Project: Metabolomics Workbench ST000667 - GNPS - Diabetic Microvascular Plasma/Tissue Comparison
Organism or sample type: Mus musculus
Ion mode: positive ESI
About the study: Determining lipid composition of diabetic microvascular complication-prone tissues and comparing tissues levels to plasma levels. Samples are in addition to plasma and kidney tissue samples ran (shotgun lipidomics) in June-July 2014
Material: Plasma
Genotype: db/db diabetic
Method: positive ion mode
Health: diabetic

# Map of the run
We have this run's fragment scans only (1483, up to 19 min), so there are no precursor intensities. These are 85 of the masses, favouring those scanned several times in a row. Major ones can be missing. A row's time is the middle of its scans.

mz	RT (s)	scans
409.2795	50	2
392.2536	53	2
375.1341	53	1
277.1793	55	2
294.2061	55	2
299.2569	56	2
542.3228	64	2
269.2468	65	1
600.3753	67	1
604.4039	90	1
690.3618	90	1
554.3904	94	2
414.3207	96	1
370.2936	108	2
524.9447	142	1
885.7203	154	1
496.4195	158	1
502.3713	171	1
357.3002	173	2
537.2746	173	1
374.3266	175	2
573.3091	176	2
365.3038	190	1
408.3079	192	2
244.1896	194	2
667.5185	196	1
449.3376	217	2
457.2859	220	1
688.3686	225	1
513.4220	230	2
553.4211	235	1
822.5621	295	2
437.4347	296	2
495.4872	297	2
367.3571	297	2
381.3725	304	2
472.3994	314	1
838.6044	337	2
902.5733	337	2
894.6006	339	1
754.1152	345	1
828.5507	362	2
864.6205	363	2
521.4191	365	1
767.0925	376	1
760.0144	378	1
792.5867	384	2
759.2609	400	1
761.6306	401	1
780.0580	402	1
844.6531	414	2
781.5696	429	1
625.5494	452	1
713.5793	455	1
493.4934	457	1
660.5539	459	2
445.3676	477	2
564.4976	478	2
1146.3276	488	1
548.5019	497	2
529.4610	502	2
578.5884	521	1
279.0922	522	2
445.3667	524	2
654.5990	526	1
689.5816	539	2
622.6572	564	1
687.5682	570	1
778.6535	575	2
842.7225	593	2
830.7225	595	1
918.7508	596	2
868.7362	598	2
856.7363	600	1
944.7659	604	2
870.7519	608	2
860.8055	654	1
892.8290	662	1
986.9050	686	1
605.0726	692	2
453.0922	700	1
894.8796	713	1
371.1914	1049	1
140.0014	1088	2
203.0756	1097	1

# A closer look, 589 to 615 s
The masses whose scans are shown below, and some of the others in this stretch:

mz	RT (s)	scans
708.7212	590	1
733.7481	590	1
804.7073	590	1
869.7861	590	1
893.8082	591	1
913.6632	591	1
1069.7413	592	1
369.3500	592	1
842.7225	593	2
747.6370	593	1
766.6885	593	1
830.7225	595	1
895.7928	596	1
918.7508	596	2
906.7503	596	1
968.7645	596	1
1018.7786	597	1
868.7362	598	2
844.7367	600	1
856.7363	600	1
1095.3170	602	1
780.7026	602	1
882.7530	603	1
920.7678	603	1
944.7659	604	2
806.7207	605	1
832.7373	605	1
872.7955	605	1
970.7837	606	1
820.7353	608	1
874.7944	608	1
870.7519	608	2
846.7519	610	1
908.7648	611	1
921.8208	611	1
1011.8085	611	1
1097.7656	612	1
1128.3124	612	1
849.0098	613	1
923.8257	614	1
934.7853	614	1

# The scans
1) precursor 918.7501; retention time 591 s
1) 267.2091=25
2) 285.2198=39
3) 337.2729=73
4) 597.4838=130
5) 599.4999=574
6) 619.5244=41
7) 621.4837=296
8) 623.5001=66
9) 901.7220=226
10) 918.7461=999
Level 3: TG 56:9 | C59H96O6 | [M+NH4]+.
Peaks: 267.2091: C20H27+ | 285.2198: C20H29O+ | 337.2729: C21H37O3+ | 599.4999: C39H67O4+ | 623.5001: C41H67O4+ | 918.7461: C59H100NO6+ (precursor)

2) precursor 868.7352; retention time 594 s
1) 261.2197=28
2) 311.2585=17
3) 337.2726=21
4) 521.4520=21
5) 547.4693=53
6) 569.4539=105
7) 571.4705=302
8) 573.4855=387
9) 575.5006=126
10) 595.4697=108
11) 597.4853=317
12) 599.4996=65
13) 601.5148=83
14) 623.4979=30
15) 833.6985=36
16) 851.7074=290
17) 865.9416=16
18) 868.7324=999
[M+NH4]+ of TG 52:6, C55H94O6 (rule-based lipid annotation). Only the total of carbons and double bonds is known.
Peaks: 261.2197: C18H29O+ | 311.2585: C19H35O3+ | 337.2726: C21H37O3+ | 547.4693: C35H63O4+ | 569.4539: C37H61O4+ | 571.4705: C37H63O4+ | 573.4855: C37H65O4+ | 575.5006: C37H67O4+ | 595.4697: C39H63O4+ | 597.4853: C39H65O4+ | 833.6985: C55H93O5+ | 851.7074: C55H95O6+ | 868.7324: C55H98NO6+ (precursor)

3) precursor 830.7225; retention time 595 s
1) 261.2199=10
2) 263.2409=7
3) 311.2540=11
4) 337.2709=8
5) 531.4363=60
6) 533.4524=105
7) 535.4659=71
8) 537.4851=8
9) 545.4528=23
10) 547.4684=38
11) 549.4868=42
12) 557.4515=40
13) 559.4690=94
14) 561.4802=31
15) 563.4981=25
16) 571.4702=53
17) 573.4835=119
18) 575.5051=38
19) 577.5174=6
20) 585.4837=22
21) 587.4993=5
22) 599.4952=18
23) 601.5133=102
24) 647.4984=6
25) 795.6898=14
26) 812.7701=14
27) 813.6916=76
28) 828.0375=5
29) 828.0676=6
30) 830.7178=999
[M+NH4]+ of TG 49:4, C52H92O6 (rule-based lipid annotation).
Peaks: 261.2199: C18H29O+ | 537.4851: C34H65O4+ | 549.4868: C35H65O4+ | 559.4690: C36H63O4+ | 571.4702: C37H63O4+ | 575.5051: C37H67O4+ | 577.5174: C37H69O4+ | 795.6898: C52H91O5+ | 830.7178: C52H96NO6+ (precursor)

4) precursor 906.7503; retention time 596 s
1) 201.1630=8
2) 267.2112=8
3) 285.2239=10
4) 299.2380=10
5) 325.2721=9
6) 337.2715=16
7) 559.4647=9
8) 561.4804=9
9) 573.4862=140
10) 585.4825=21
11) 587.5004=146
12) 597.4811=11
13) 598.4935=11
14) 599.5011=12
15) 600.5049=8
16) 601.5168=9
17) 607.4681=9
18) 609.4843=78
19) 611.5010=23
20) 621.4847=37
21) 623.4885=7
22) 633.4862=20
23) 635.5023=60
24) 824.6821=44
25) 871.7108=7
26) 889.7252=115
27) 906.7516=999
Lipid: TG 55:8 (C58H96O6, [M+NH4]+). Sum composition; the individual chains are not resolved.
Peaks: 201.1630: C15H21+ | 267.2112: C20H27+ | 299.2380: C21H31O+ | 325.2721: C20H37O3+ | 573.4862: C37H65O4+ | 587.5004: C38H67O4+ | 599.5011: C39H67O4+ | 601.5168: C39H69O4+ | 609.4843: C40H65O4+ | 611.5010: C40H67O4+ | 621.4847: C41H65O4+ | 633.4862: C42H65O4+ | 635.5023: C42H67O4+ | 889.7252: C58H97O6+ | 906.7516: C58H100NO6+ (precursor)

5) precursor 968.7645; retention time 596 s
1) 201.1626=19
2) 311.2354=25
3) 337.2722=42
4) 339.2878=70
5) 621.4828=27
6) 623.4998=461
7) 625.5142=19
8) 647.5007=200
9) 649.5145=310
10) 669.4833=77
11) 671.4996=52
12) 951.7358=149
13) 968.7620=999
Precursor ion composition C63H102NO6+; no structure assigned.
Peaks: 201.1626: C15H21+ | 311.2354: C22H31O+ | 337.2722: C21H37O3+ | 339.2878: C21H39O3+ | 623.4998: C41H67O4+ | 647.5007: C43H67O4+ | 671.4996: C45H67O4+ | 968.7620: C63H102NO6+ (precursor)

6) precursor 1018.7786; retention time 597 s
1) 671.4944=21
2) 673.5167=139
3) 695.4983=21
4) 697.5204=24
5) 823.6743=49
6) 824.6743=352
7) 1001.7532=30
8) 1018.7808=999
Best ion formula, uncertain: C67H104NO6+. A better scan would help confirm this. (p = 0.76).
Peaks: 673.5167: C45H69O4+ | 697.5204: C47H69O4+ | 823.6743: C60H87O+ | 1001.7532: C67H101O6+ | 1018.7808: C67H104NO6+ (precursor)

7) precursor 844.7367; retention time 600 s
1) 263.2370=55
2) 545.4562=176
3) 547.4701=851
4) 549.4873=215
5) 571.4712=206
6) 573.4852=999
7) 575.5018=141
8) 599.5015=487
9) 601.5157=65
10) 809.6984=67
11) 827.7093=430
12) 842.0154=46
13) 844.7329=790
Lipid: TG 50:4 (C53H94O6, [M+NH4]+). Sum composition; the individual chains are not resolved.
Peaks: 263.2370: C18H31O+ | 545.4562: C35H61O4+ | 547.4701: C35H63O4+ | 549.4873: C35H65O4+ | 571.4712: C37H63O4+ | 573.4852: C37H65O4+ | 575.5018: C37H67O4+ | 599.5015: C39H67O4+ | 601.5157: C39H69O4+ | 809.6984: C53H93O5+ | 827.7093: C53H95O6+ | 844.7329: C53H98NO6+ (precursor)

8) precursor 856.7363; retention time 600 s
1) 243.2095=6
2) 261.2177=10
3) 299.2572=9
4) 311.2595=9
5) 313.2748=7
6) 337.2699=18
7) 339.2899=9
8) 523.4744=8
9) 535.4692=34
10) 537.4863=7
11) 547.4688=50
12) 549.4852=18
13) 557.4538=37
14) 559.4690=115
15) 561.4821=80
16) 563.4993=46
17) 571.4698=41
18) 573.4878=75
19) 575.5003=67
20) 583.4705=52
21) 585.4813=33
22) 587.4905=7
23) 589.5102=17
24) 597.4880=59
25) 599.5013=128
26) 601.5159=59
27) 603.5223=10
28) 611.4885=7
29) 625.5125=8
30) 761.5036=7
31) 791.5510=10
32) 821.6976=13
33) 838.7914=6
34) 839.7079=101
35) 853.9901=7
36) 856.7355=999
[M+NH4]+ of TG 51:5, C54H94O6 (rule-based lipid annotation). Only the total of carbons and double bonds is known.
Peaks: 243.2095: C18H27+ | 299.2572: C18H35O3+ | 311.2595: C19H35O3+ | 313.2748: C19H37O3+ | 339.2899: C21H39O3+ | 523.4744: C33H63O4+ | 535.4692: C34H63O4+ | 537.4863: C34H65O4+ | 547.4688: C35H63O4+ | 549.4852: C35H65O4+ | 557.4538: C36H61O4+ | 559.4690: C36H63O4+ | 571.4698: C37H63O4+ | 573.4878: C37H65O4+ | 575.5003: C37H67O4+ | 583.4705: C38H63O4+ | 589.5102: C37H67NO4+• | 597.4880: C39H65O4+ | 599.5013: C39H67O4+ | 601.5159: C39H69O4+ | 821.6976: C54H93O5+ | 839.7079: C54H95O6+ | 856.7355: C54H98NO6+ (precursor)

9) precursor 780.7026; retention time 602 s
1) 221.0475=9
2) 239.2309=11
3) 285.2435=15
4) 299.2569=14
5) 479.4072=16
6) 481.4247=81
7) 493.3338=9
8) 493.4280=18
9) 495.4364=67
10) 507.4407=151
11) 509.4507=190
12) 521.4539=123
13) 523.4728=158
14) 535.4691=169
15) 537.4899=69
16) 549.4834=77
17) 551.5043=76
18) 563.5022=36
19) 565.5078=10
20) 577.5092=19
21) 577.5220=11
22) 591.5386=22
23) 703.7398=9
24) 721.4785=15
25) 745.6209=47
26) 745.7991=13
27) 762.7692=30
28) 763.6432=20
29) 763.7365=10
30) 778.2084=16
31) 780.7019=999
[M+NH4]+ of TG 45:1, C48H90O6 (rule-based lipid annotation). Only the total of carbons and double bonds is known.
Peaks: 285.2435: C17H33O3+ | 299.2569: C18H35O3+ | 479.4072: C30H55O4+ | 481.4247: C30H57O4+ | 493.4280: C31H57O4+ | 507.4407: C32H59O4+ | 521.4539: C33H61O4+ | 523.4728: C33H63O4+ | 535.4691: C34H63O4+ | 537.4899: C34H65O4+ | 551.5043: C35H67O4+ | 563.5022: C36H67O4+ | 577.5092: C36H67NO4+• | 577.5220: C37H69O4+ | 591.5386: C38H71O4+ | 780.7019: C48H94NO6+ (precursor)

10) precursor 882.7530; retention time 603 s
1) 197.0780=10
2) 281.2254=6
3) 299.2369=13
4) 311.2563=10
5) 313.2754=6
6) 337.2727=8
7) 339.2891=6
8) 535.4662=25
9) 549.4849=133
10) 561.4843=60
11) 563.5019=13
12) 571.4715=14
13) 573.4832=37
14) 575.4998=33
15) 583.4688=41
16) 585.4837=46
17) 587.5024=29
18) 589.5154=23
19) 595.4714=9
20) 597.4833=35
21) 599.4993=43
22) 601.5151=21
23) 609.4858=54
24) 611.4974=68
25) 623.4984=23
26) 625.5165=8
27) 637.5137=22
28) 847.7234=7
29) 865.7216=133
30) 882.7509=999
[M+NH4]+ of TG 53:6, C56H96O6 (rule-based lipid annotation).
Peaks: 281.2254: C21H29+ | 299.2369: C21H31O+ | 311.2563: C19H35O3+ | 313.2754: C19H37O3+ | 337.2727: C21H37O3+ | 339.2891: C21H39O3+ | 549.4849: C35H65O4+ | 561.4843: C36H65O4+ | 563.5019: C36H67O4+ | 571.4715: C37H63O4+ | 575.4998: C37H67O4+ | 583.4688: C38H63O4+ | 587.5024: C38H67O4+ | 589.5154: C38H69O4+ | 595.4714: C39H63O4+ | 609.4858: C40H65O4+ | 625.5165: C41H69O4+ | 882.7509: C56H100NO6+ (precursor)

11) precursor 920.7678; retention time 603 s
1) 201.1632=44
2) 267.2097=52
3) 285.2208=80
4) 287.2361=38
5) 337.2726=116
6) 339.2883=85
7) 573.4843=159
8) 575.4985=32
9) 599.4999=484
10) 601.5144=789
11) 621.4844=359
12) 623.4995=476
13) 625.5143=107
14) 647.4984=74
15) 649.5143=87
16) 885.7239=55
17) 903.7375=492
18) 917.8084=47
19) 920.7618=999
Level 3: TG 56:8 | C59H98O6 | [M+NH4]+.
Peaks: 201.1632: C15H21+ | 267.2097: C20H27+ | 285.2208: C20H29O+ | 287.2361: C20H31O+ | 337.2726: C21H37O3+ | 339.2883: C21H39O3+ | 573.4843: C37H65O4+ | 599.4999: C39H67O4+ | 621.4844: C41H65O4+ | 920.7618: C59H102NO6+ (precursor)

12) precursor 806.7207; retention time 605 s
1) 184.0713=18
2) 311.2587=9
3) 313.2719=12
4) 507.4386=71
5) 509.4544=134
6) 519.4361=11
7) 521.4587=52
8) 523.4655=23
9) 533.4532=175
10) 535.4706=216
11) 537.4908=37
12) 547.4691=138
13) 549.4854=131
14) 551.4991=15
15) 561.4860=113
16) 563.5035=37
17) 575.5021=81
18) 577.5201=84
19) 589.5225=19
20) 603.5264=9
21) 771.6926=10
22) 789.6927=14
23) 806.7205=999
Lipid: TG 47:2 (C50H92O6, [M+NH4]+). Only the total of carbons and double bonds is known.
Peaks: 311.2587: C19H35O3+ | 313.2719: C19H37O3+ | 507.4386: C32H59O4+ | 509.4544: C32H61O4+ | 521.4587: C33H61O4+ | 533.4532: C34H61O4+ | 535.4706: C34H63O4+ | 537.4908: C34H65O4+ | 547.4691: C35H63O4+ | 549.4854: C35H65O4+ | 561.4860: C36H65O4+ | 563.5035: C36H67O4+ | 575.5021: C37H67O4+ | 577.5201: C37H69O4+ | 589.5225: C38H69O4+ | 789.6927: C50H93O6+ | 806.7205: C50H96NO6+ (precursor)

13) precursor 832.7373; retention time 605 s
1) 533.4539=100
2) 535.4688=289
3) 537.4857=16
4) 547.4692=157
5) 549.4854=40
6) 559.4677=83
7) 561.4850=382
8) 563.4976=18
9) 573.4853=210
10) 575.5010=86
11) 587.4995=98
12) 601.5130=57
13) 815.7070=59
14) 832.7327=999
Level 3: TG 49:3 | C52H94O6 | [M+NH4]+. Sum composition; the individual chains are not resolved.
Peaks: 533.4539: C34H61O4+ | 537.4857: C34H65O4+ | 547.4692: C35H63O4+ | 549.4854: C35H65O4+ | 561.4850: C36H65O4+ | 573.4853: C37H65O4+ | 575.5010: C37H67O4+ | 832.7327: C52H98NO6+ (precursor)

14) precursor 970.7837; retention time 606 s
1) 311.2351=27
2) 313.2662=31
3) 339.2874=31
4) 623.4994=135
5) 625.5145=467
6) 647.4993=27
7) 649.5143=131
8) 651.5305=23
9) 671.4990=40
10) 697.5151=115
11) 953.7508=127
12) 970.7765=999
Formula only (level 4): ion C63H104NO6+; adduct uncertain.
Peaks: 311.2351: C22H31O+ | 339.2874: C21H39O3+ | 697.5151: C47H69O4+ | 970.7765: C63H104NO6+ (precursor)

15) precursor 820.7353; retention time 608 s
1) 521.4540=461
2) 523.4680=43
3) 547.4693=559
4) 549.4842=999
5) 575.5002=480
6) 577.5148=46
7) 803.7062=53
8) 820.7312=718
[M+NH4]+ of TG 48:2, C51H94O6 (rule-based lipid annotation).
Peaks: 521.4540: C33H61O4+ | 547.4693: C35H63O4+ | 575.5002: C37H67O4+ | 820.7312: C51H98NO6+ (precursor)

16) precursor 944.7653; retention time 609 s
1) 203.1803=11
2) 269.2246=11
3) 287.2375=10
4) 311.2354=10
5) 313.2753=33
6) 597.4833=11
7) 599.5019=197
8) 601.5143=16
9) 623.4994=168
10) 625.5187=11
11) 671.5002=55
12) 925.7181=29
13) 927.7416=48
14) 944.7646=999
Level 3: TG 58:10 | C61H98O6 | [M+NH4]+. Only the total of carbons and double bonds is known.
Peaks: 203.1803: C15H23+ | 287.2375: C20H31O+ | 311.2354: C22H31O+ | 313.2753: C19H37O3+ | 599.5019: C39H67O4+ | 625.5187: C41H69O4+ | 671.5002: C45H67O4+ | 927.7416: C61H99O6+ | 944.7646: C61H102NO6+ (precursor)

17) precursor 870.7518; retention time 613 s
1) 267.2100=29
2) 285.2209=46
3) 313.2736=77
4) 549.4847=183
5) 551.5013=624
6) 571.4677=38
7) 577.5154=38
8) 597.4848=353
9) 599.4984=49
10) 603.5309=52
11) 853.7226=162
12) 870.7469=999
Level 3: TG 52:5 | C55H96O6 | [M+NH4]+. Sum composition; the individual chains are not resolved.
Peaks: 267.2100: C20H27+ | 285.2209: C20H29O+ | 313.2736: C19H37O3+ | 549.4847: C35H65O4+ | 551.5013: C35H67O4+ | 597.4848: C39H65O4+ | 603.5309: C39H71O4+ | 870.7469: C55H100NO6+ (precursor)

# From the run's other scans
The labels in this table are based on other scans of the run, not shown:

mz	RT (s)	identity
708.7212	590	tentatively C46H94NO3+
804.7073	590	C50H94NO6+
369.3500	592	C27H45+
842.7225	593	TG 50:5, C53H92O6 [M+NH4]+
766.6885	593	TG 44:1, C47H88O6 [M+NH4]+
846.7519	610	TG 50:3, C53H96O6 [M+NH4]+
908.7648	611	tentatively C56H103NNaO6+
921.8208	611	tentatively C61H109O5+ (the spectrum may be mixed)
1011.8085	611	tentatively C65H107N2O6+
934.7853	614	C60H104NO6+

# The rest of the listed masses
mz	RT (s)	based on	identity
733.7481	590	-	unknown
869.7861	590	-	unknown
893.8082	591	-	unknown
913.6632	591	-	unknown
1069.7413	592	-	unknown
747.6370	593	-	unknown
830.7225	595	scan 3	TG 49:4, C52H92O6 [M+NH4]+
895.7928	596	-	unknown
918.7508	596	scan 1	TG 56:9, C59H96O6 [M+NH4]+
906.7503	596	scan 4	TG 55:8, C58H96O6 [M+NH4]+
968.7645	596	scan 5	C63H102NO6+
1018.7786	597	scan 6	tentatively C67H104NO6+
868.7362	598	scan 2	TG 52:6, C55H94O6 [M+NH4]+
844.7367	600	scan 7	TG 50:4, C53H94O6 [M+NH4]+
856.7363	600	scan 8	TG 51:5, C54H94O6 [M+NH4]+
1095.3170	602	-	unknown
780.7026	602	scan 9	TG 45:1, C48H90O6 [M+NH4]+
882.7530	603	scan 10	TG 53:6, C56H96O6 [M+NH4]+
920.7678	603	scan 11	TG 56:8, C59H98O6 [M+NH4]+
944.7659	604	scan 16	TG 58:10, C61H98O6 [M+NH4]+
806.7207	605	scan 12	TG 47:2, C50H92O6 [M+NH4]+
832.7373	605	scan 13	TG 49:3, C52H94O6 [M+NH4]+
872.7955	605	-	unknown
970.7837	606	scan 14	C63H104NO6+
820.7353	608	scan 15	TG 48:2, C51H94O6 [M+NH4]+
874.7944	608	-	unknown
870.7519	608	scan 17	TG 52:5, C55H96O6 [M+NH4]+
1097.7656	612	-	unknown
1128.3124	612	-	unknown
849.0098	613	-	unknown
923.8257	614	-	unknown